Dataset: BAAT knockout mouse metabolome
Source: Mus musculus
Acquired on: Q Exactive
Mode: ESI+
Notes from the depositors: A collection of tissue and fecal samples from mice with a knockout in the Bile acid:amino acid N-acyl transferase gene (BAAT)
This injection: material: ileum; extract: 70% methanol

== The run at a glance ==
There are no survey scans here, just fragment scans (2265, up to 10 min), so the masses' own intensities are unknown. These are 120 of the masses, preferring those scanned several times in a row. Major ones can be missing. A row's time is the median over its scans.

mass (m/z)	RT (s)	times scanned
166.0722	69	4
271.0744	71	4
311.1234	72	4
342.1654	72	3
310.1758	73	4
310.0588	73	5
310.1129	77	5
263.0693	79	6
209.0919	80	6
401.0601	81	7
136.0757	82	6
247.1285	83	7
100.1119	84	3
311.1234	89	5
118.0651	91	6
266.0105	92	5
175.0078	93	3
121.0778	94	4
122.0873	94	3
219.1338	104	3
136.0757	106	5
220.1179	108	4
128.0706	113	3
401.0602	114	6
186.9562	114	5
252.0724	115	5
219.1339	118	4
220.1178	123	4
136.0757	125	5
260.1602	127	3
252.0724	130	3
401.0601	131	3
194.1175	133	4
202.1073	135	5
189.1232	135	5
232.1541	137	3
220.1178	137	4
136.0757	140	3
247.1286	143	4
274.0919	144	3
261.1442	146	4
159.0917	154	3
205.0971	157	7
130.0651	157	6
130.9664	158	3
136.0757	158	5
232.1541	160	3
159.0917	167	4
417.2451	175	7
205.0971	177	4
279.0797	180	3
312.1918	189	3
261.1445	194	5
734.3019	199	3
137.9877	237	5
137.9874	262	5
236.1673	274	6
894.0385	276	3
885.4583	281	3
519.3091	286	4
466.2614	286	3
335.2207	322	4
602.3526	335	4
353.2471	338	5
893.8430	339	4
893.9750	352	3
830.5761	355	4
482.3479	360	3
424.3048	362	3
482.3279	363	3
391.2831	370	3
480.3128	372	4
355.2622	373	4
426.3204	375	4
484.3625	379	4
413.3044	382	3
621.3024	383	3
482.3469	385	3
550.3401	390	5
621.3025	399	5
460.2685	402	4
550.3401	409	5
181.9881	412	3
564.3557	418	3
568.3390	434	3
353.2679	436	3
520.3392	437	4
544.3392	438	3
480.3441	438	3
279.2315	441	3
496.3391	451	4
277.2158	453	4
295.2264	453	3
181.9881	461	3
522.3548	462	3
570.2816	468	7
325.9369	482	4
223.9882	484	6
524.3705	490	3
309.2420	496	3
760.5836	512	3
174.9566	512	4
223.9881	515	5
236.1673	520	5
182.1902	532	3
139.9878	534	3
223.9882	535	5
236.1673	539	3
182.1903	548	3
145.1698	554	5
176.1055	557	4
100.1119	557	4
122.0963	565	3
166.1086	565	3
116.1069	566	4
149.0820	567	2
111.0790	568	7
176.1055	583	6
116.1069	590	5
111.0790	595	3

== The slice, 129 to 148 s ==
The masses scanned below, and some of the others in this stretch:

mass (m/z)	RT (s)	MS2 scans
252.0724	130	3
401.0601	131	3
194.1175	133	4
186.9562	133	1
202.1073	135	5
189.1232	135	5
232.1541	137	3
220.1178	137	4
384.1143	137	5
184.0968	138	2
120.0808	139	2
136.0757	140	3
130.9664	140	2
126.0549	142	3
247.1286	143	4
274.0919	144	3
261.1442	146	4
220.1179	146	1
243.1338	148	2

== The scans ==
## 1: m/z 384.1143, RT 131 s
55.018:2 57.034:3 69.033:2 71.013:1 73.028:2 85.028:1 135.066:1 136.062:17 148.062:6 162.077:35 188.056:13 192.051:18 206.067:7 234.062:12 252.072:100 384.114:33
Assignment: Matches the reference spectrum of S-N6-succinyladenosine. Formula C14H17N5O8, ion [M+H]+, structure O=C(O)CC(Nc1ncnc2c1ncn2C1OC(CO)C(O)C1O)C(=O)O. Compound class: Nucleosides, nucleotides, and analogues > Purine nucleosides.
Peaks:
- m/z 384.114 C14H18N5O8+ (precursor)
- m/z 252.072 C9H10N5O4+ from *n1cnc2c(NC(CC(=O)O)C(=O)O)ncnc21
- m/z 234.062 C9H8N5O3+
- m/z 206.067 C8H8N5O2+
- m/z 192.051 C7H6N5O2+
- m/z 188.056 C8H6N5O+
- m/z 162.077 C7H8N5+
- m/z 148.062 C6H6N5+
- m/z 136.062 C5H6N5+ protonated adenine
- m/z 135.066 C6H7N4+
- m/z 85.028 C4H5O2+
- m/z 73.028 C3H5O2+

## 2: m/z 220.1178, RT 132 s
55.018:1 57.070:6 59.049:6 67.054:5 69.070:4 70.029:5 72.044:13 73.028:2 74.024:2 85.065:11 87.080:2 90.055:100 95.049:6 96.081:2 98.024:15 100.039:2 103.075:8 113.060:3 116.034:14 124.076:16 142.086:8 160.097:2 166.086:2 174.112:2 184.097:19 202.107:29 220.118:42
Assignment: pantothenic acid, C9H17NO5, [M+H]+, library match (level 2). SMILES CC(C)(CO)C(O)C(=O)NCCC(=O)O. (Organooxygen compounds).
Peaks:
- m/z 220.118 C9H18NO5+ (precursor)
- m/z 202.107 C9H16NO4+ loss of H2O
- m/z 184.097 C9H14NO3+ loss of 2 H2O
- m/z 174.112 C8H16NO3+ loss of CH2O2
- m/z 166.086 C9H12NO2+ loss of 3 H2O
- m/z 160.097 C7H14NO3+ from *CNC(=O)C(O)C(C)(C)CO
- m/z 142.086 C7H12NO2+ loss of C2H6O3
- m/z 124.076 C7H10NO+
- m/z 116.034 C4H6NO3+ from *C(=O)NCCC(=O)O
- m/z 113.060 C6H9O2+
- m/z 103.075 C5H11O2+ from *C(O)C(C)(C)CO
- m/z 100.039 C4H6NO2+
- m/z 98.024 C4H4NO2+
- m/z 96.081 C6H10N+
- m/z 95.049 C6H7O+
- m/z 90.055 C3H8NO2+
- m/z 87.080 C5H11O+
- m/z 85.065 C5H9O+
- m/z 74.024 C2H4NO2+
- m/z 73.028 C3H5O2+
- m/z 72.044 C3H6NO+
- m/z 70.029 C3H4NO+
- m/z 69.070 C5H9+
- m/z 67.054 C5H7+
- m/z 59.049 C3H7O+
- m/z 57.070 C4H9+
- m/z 55.018 C3H3O+

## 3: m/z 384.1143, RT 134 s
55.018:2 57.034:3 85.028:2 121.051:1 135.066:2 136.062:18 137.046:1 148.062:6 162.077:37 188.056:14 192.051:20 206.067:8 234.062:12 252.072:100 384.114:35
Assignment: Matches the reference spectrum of S-N6-succinyladenosine. Formula C14H17N5O8, ion [M+H]+, structure O=C(O)CC(Nc1ncnc2c1ncn2C1OC(CO)C(O)C1O)C(=O)O. Compound class: Nucleosides, nucleotides, and analogues / Purine nucleosides.
Peaks:
- m/z 384.114 C14H18N5O8+ (precursor)
- m/z 252.072 C9H10N5O4+ from *n1cnc2c(NC(CC(=O)O)C(=O)O)ncnc21
- m/z 234.062 C9H8N5O3+
- m/z 206.067 C8H8N5O2+
- m/z 192.051 C7H6N5O2+
- m/z 188.056 C8H6N5O+
- m/z 162.077 C7H8N5+
- m/z 148.062 C6H6N5+
- m/z 136.062 C5H6N5+ protonated adenine
- m/z 135.066 C6H7N4+
- m/z 121.051 C5H5N4+
- m/z 85.028 C4H5O2+

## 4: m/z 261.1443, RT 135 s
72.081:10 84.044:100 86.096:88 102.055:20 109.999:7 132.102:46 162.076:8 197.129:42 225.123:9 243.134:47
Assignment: C11H21N2O5+; most likely C11H20N2O5 as [M+H]+. No structure assigned. (p = 0.97). Class: Carboxylic acids and derivatives.
Peaks:
- m/z 243.134 C11H19N2O4+ loss of H2O
- m/z 225.123 C11H17N2O3+ loss of 2 H2O
- m/z 197.129 C10H17N2O2+ loss of CH2O2 + H2O
- m/z 162.076 C6H12NO4+ loss of C5H9NO
- m/z 132.102 C6H14NO2+
- m/z 102.055 C4H8NO2+
- m/z 86.096 C5H12N+
- m/z 84.044 C4H6NO+
- m/z 72.081 C4H10N+
Candidates for C11H20N2O5 [M+H]+, with the chance of each:
- glutamylisoleucine, CCC(C)C(NC(=O)C(N)CCC(=O)O)C(=O)O 43%
- Glu-Leu, CC(C)CC(NC(=O)C(N)CCC(=O)O)C(=O)O 3%
- gamma-Glu-Ile, CCC(C)C(NC(=O)CCC(N)C(=O)O)C(=O)O 3%
- none of these 51%

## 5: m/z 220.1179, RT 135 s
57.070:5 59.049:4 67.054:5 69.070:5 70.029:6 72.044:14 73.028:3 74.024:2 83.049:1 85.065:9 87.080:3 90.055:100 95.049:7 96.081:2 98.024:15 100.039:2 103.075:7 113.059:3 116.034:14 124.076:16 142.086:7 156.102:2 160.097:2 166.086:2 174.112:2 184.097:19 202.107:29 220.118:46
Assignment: Neutral formula C9H17NO5 ([M+H]+); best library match pantothenic acid, SMILES CC(C)(CO)C(O)C(=O)NCCC(=O)O. Class: Organic oxygen compounds / Organooxygen compounds.
Peaks:
- m/z 220.118 C9H18NO5+ (precursor)
- m/z 202.107 C9H16NO4+ loss of H2O
- m/z 184.097 C9H14NO3+ loss of 2 H2O
- m/z 174.112 C8H16NO3+ loss of CH2O2
- m/z 166.086 C9H12NO2+ loss of 3 H2O
- m/z 160.097 C7H14NO3+ from *CNC(=O)C(O)C(C)(C)CO
- m/z 156.102 C8H14NO2+ loss of CH2O2 + H2O
- m/z 142.086 C7H12NO2+ loss of C2H6O3
- m/z 124.076 C7H10NO+
- m/z 116.034 C4H6NO3+ from *C(=O)NCCC(=O)O
- m/z 113.059 C6H9O2+
- m/z 103.075 C5H11O2+ from *C(O)C(C)(C)CO
- m/z 100.039 C4H6NO2+
- m/z 98.024 C4H4NO2+
- m/z 96.081 C6H10N+
- m/z 95.049 C6H7O+
- m/z 90.055 C3H8NO2+
- m/z 87.080 C5H11O+
- m/z 85.065 C5H9O+
- m/z 83.049 C5H7O+
- m/z 74.024 C2H4NO2+
- m/z 73.028 C3H5O2+
- m/z 72.044 C3H6NO+
- m/z 70.029 C3H4NO+
- m/z 69.070 C5H9+
- m/z 67.054 C5H7+
- m/z 59.049 C3H7O+
- m/z 57.070 C4H9+

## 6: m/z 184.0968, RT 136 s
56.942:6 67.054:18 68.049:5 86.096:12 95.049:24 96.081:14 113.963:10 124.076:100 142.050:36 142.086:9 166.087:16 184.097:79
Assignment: Comes out with scan 2, and together they fit one molecule, C9H17NO5, as [M+H]+ there and [M+H-2H2O]+ here. So this ion is probably C9H14NO3+.
Peaks:
- m/z 184.097 C9H14NO3+ (precursor)
- m/z 166.087 C9H12NO2+ loss of H2O
- m/z 142.086 C7H12NO2+ loss of C2H2O
- m/z 142.050 C6H8NO3+ loss of C3H6
- m/z 124.076 C7H10NO+ loss of C2H4O2
- m/z 96.081 C6H10N+ loss of C3H4O3
- m/z 95.049 C6H7O+ loss of C3H7NO2
- m/z 86.096 C5H12N+ loss of C4H2O3
- m/z 68.049 C4H6N+
- m/z 67.054 C5H7+

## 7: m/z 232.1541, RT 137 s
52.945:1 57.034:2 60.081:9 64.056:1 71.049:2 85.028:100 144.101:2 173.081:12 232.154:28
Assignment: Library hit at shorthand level: CAR 4:0 | C11H22NO4 | [M]+. (acylcarnitine).
Peaks:
- m/z 232.154 C11H22NO4+ (precursor)
- m/z 173.081 C8H13O4+ loss of C3H9N
- m/z 144.101 C7H14NO2+ loss of C4H8O2
- m/z 85.028 C4H5O2+
- m/z 71.049 C4H7O+
- m/z 60.081 C3H10N+

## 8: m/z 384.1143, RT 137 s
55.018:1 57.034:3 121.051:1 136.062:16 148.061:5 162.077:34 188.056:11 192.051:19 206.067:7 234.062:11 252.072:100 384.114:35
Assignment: [M+H]+ of S-N6-succinyladenosine (C14H17N5O8); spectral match. N(c1ncnc2c1ncn2C1OC(CO)C(O)C1O)C(CC(=O)O)C(=O)O. Class: Nucleosides, nucleotides, and analogues / Purine nucleosides.
Peaks:
- m/z 384.114 C14H18N5O8+ (precursor)
- m/z 252.072 C9H10N5O4+ from *n1cnc2c(NC(CC(=O)O)C(=O)O)ncnc21
- m/z 206.067 C8H8N5O2+
- m/z 192.051 C7H6N5O2+
- m/z 188.056 C8H6N5O+
- m/z 162.077 C7H8N5+
- m/z 148.061 C6H6N5+
- m/z 136.062 C5H6N5+ protonated adenine
- m/z 121.051 C5H5N4+

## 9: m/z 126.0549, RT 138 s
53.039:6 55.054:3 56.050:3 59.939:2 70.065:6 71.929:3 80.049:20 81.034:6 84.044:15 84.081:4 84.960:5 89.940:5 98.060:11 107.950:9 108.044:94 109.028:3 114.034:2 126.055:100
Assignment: C6H8NO2+; most likely C6H7NO2 as [M+H]+. No structure assigned. (p = 0.93).
Peaks:
- m/z 126.055 C6H8NO2+ (precursor)
- m/z 108.044 C6H6NO+ loss of H2O
- m/z 98.060 C5H8NO+ loss of CO
- m/z 84.044 C4H6NO+ loss of C2H2O
- m/z 81.034 C5H5O+ loss of CH3NO
- m/z 80.049 C5H6N+ loss of CH2O2
- m/z 70.065 C4H8N+ loss of C2O2
- m/z 53.039 C4H5+ loss of C2H3NO2
Candidates for C6H7NO2 [M+H]+, with the chance of each:
- 4-Aminocatechol, Nc1ccc(O)c(O)c1 13%
- 3-aminobenzene-1,2-diol, Nc1cccc(O)c1O 3%
- 4-aminobenzene-1,3-diol, Nc1ccc(O)cc1O 3%
- none of these 81%

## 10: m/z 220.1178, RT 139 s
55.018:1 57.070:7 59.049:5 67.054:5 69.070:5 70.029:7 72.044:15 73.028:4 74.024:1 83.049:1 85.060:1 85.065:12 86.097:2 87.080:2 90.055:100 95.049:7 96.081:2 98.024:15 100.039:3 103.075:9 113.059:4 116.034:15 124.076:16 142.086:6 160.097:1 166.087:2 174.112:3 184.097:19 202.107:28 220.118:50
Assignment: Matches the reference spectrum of pantothenic acid. Formula C9H17NO5, ion [M+H]+, structure CC(C)(CO)C(O)C(=O)NCCC(=O)O. (Organic oxygen compounds / Organooxygen compounds).
Peaks:
- m/z 220.118 C9H18NO5+ (precursor)
- m/z 202.107 C9H16NO4+ loss of H2O
- m/z 184.097 C9H14NO3+ loss of 2 H2O
- m/z 174.112 C8H16NO3+ loss of CH2O2
- m/z 166.087 C9H12NO2+ loss of 3 H2O
- m/z 160.097 C7H14NO3+ from *CNC(=O)C(O)C(C)(C)CO
- m/z 142.086 C7H12NO2+ loss of C2H6O3
- m/z 124.076 C7H10NO+
- m/z 116.034 C4H6NO3+ from *C(=O)NCCC(=O)O
- m/z 113.059 C6H9O2+
- m/z 103.075 C5H11O2+ from *C(O)C(C)(C)CO
- m/z 100.039 C4H6NO2+
- m/z 98.024 C4H4NO2+
- m/z 96.081 C6H10N+
- m/z 95.049 C6H7O+
- m/z 90.055 C3H8NO2+
- m/z 87.080 C5H11O+
- m/z 86.097 C5H12N+
- m/z 85.065 C5H9O+
- m/z 83.049 C5H7O+
- m/z 74.024 C2H4NO2+
- m/z 73.028 C3H5O2+
- m/z 72.044 C3H6NO+
- m/z 70.029 C3H4NO+
- m/z 69.070 C5H9+
- m/z 67.054 C5H7+
- m/z 59.049 C3H7O+
- m/z 57.070 C4H9+
- m/z 55.018 C3H3O+

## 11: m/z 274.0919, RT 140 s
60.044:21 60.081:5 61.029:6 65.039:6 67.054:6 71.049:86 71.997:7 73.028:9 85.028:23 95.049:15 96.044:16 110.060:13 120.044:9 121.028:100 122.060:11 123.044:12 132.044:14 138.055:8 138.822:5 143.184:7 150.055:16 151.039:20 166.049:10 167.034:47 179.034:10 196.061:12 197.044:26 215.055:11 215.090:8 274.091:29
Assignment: Ion formula C11H16NO7+; adduct and structure open. (p = 1.00).
Peaks:
- m/z 274.091 C11H16NO7+ (precursor)
- m/z 215.055 C9H11O6+ loss of C2H5NO
- m/z 197.044 C9H9O5+ loss of C2H7NO2
- m/z 196.061 C9H10NO4+ loss of C2H6O3
- m/z 179.034 C9H7O4+
- m/z 167.034 C8H7O4+
- m/z 166.049 C8H8NO3+
- m/z 151.039 C8H7O3+
- m/z 150.055 C8H8NO2+
- m/z 138.055 C7H8NO2+
- m/z 132.044 C8H6NO+
- m/z 123.044 C7H7O2+
- m/z 122.060 C7H8NO+
- m/z 121.028 C7H5O2+
- m/z 120.044 C7H6NO+
- m/z 110.060 C6H8NO+
- m/z 96.044 C5H6NO+
- m/z 95.049 C6H7O+
- m/z 85.028 C4H5O2+
- m/z 73.028 C3H5O2+
- m/z 71.049 C4H7O+
- m/z 67.054 C5H7+
- m/z 65.039 C5H5+
- m/z 61.029 C2H5O2+
- m/z 60.081 C3H10N+
- m/z 60.044 C2H6NO+

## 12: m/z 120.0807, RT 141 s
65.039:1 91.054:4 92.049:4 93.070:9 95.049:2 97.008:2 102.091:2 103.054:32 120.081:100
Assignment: Ion formula C8H10N+; adduct and structure open. (p = 1.00). Class: Organonitrogen compounds.
Peaks:
- m/z 120.081 C8H10N+ (precursor)
- m/z 103.054 C8H7+ loss of NH3
- m/z 93.070 C7H9+ loss of HCN
- m/z 92.049 C6H6N+ loss of C2H4
- m/z 91.054 C7H7+ loss of CH3N

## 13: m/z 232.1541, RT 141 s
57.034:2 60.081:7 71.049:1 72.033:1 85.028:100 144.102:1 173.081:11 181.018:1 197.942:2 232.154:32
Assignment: C11H22NO4, seen as [M]+: CAR 4:0. Belongs to acylcarnitine.
Peaks:
- m/z 232.154 C11H22NO4+ (precursor)
- m/z 173.081 C8H13O4+ loss of C3H9N
- m/z 144.102 C7H14NO2+ loss of C4H8O2
- m/z 85.028 C4H5O2+
- m/z 71.049 C4H7O+
- m/z 60.081 C3H10N+
- m/z 57.034 C3H5O+

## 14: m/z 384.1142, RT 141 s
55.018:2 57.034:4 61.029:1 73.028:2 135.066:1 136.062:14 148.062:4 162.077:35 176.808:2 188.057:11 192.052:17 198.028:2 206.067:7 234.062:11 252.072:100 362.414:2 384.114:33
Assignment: [M+H]+ of S-N6-succinyladenosine (C14H17N5O8); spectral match. O=C(O)CC(Nc1ncnc2c1ncn2C1OC(CO)C(O)C1O)C(=O)O. Class: Nucleosides, nucleotides, and analogues > Purine nucleosides.
Peaks:
- m/z 384.114 C14H18N5O8+ (precursor)
- m/z 252.072 C9H10N5O4+ from *n1cnc2c(NC(CC(=O)O)C(=O)O)ncnc21
- m/z 234.062 C9H8N5O3+
- m/z 206.067 C8H8N5O2+
- m/z 192.052 C7H6N5O2+
- m/z 188.057 C8H6N5O+
- m/z 162.077 C7H8N5+
- m/z 148.062 C6H6N5+
- m/z 136.062 C5H6N5+ protonated adenine
- m/z 135.066 C6H7N4+
- m/z 73.028 C3H5O2+

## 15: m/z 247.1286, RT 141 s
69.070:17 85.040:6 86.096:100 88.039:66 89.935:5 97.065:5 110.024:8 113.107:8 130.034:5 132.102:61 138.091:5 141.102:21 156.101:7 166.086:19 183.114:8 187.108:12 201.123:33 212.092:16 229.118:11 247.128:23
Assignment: [M+H]+ of C10H18N2O5. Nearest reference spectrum aspartylleucine, CC(C)CC(NC(=O)C(N)CC(=O)O)C(=O)O; the fit is partial, so an isomer is as likely. Class: Organic acids and derivatives > Carboxylic acids and derivatives.
Peaks:
- m/z 247.128 C10H19N2O5+ (precursor)
- m/z 229.118 C10H17N2O4+ loss of H2O
- m/z 212.092 C10H14NO4+ loss of H2O + NH3
- m/z 201.123 C9H17N2O3+ loss of CH2O2
- m/z 187.108 C8H15N2O3+ loss of C2H4O2
- m/z 166.086 C9H12NO2+
- m/z 156.101 C8H14NO2+ loss of C2H5NO3
- m/z 141.102 C7H13N2O+
- m/z 132.102 C6H14NO2+
- m/z 113.107 C6H13N2+
- m/z 110.024 C5H4NO2+
- m/z 88.039 C3H6NO2+
- m/z 86.096 C5H12N+
- m/z 85.040 C3H5N2O+
- m/z 69.070 C5H9+

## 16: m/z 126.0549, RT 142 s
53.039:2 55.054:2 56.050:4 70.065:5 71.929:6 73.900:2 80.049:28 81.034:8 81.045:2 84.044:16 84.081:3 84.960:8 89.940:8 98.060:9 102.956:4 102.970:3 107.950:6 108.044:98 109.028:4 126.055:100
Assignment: C6H8NO2+; most likely C6H7NO2 as [M+H]+. No structure assigned. (p = 0.93).
Peaks:
- m/z 126.055 C6H8NO2+ (precursor)
- m/z 109.028 C6H5O2+ loss of NH3
- m/z 108.044 C6H6NO+ loss of H2O
- m/z 98.060 C5H8NO+ loss of CO
- m/z 84.044 C4H6NO+ loss of C2H2O
- m/z 81.034 C5H5O+ loss of CH3NO
- m/z 80.049 C5H6N+ loss of CH2O2
- m/z 70.065 C4H8N+ loss of C2O2
Candidates for C6H7NO2 [M+H]+, with the chance of each:
- 4-Aminocatechol, Nc1ccc(O)c(O)c1 13%
- 3-aminobenzene-1,2-diol, Nc1cccc(O)c1O 3%
- 4-aminobenzene-1,3-diol, Nc1ccc(O)cc1O 3%
- none of these 81%

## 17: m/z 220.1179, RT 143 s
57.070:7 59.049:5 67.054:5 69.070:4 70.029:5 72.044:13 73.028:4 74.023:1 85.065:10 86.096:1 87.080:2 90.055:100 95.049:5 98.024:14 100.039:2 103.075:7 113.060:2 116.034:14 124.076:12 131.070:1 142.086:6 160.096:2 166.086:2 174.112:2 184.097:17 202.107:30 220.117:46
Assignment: Neutral formula C9H17NO5 ([M+H]+); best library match pantothenic acid, SMILES C(CNC(=O)C(O)C(C)(C)CO)C(=O)O. Belongs to Organic oxygen compounds / Organooxygen compounds.
Peaks:
- m/z 220.117 C9H18NO5+ (precursor)
- m/z 202.107 C9H16NO4+ loss of H2O
- m/z 184.097 C9H14NO3+ loss of 2 H2O
- m/z 174.112 C8H16NO3+ loss of CH2O2
- m/z 166.086 C9H12NO2+ loss of 3 H2O
- m/z 160.096 C7H14NO3+ from *CNC(=O)C(O)C(C)(C)CO
- m/z 142.086 C7H12NO2+ loss of C2H6O3
- m/z 131.070 C6H11O3+ from *C(=O)C(O)C(C)(C)CO
- m/z 124.076 C7H10NO+
- m/z 116.034 C4H6NO3+ from *C(=O)NCCC(=O)O
- m/z 113.060 C6H9O2+
- m/z 103.075 C5H11O2+ from *C(O)C(C)(C)CO
- m/z 100.039 C4H6NO2+
- m/z 98.024 C4H4NO2+
- m/z 95.049 C6H7O+
- m/z 90.055 C3H8NO2+
- m/z 87.080 C5H11O+
- m/z 86.096 C5H12N+
- m/z 85.065 C5H9O+
- m/z 73.028 C3H5O2+
- m/z 72.044 C3H6NO+
- m/z 70.029 C3H4NO+
- m/z 69.070 C5H9+
- m/z 67.054 C5H7+
- m/z 59.049 C3H7O+
- m/z 57.070 C4H9+

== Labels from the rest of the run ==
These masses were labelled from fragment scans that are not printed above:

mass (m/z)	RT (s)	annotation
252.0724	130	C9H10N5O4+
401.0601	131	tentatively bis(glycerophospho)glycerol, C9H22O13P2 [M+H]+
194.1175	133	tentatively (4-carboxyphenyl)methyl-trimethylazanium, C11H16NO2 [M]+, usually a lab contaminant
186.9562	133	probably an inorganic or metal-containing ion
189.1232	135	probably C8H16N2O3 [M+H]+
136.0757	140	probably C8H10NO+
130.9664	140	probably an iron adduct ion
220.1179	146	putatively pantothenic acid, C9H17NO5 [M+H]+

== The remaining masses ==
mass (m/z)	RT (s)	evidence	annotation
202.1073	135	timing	probably [M+H-H2O]+ of the molecule that gives 220.1178 (putatively pantothenic acid)
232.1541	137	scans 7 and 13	putatively CAR 4:0, C11H22NO4 [M]+
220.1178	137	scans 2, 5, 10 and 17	putatively pantothenic acid, C9H17NO5 [M+H]+
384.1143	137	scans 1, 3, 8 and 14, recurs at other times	putatively S-N6-succinyladenosine, C14H17N5O8 [M+H]+ (perhaps background, or a peak's tail)
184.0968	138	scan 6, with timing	probably [M+H-2H2O]+ of the molecule that gives 220.1178 (putatively pantothenic acid)
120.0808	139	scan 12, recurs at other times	C8H10N+ (perhaps background, or a peak's tail)
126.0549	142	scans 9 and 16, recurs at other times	probably C6H7NO2 [M+H]+ (perhaps background, or a peak's tail)
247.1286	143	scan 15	tentatively aspartylleucine or an isomer, C10H18N2O5 [M+H]+
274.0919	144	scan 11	C11H16NO7+
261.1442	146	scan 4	probably C11H20N2O5 [M+H]+
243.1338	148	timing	probably [M+H-H2O]+ of the molecule that gives 261.1442 (C11H20N2O5)

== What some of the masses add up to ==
- At 137 s, 3 masses probably come from one molecule, putatively pantothenic acid (C9H17NO5): 220.1178 [M+H]+, 202.1073 [M+H-H2O]+ and 184.0968 [M+H-2H2O]+.
- At 146 s, 2 masses probably come from one molecule, C11H20N2O5: 261.1442 [M+H]+ and 243.1338 [M+H-H2O]+.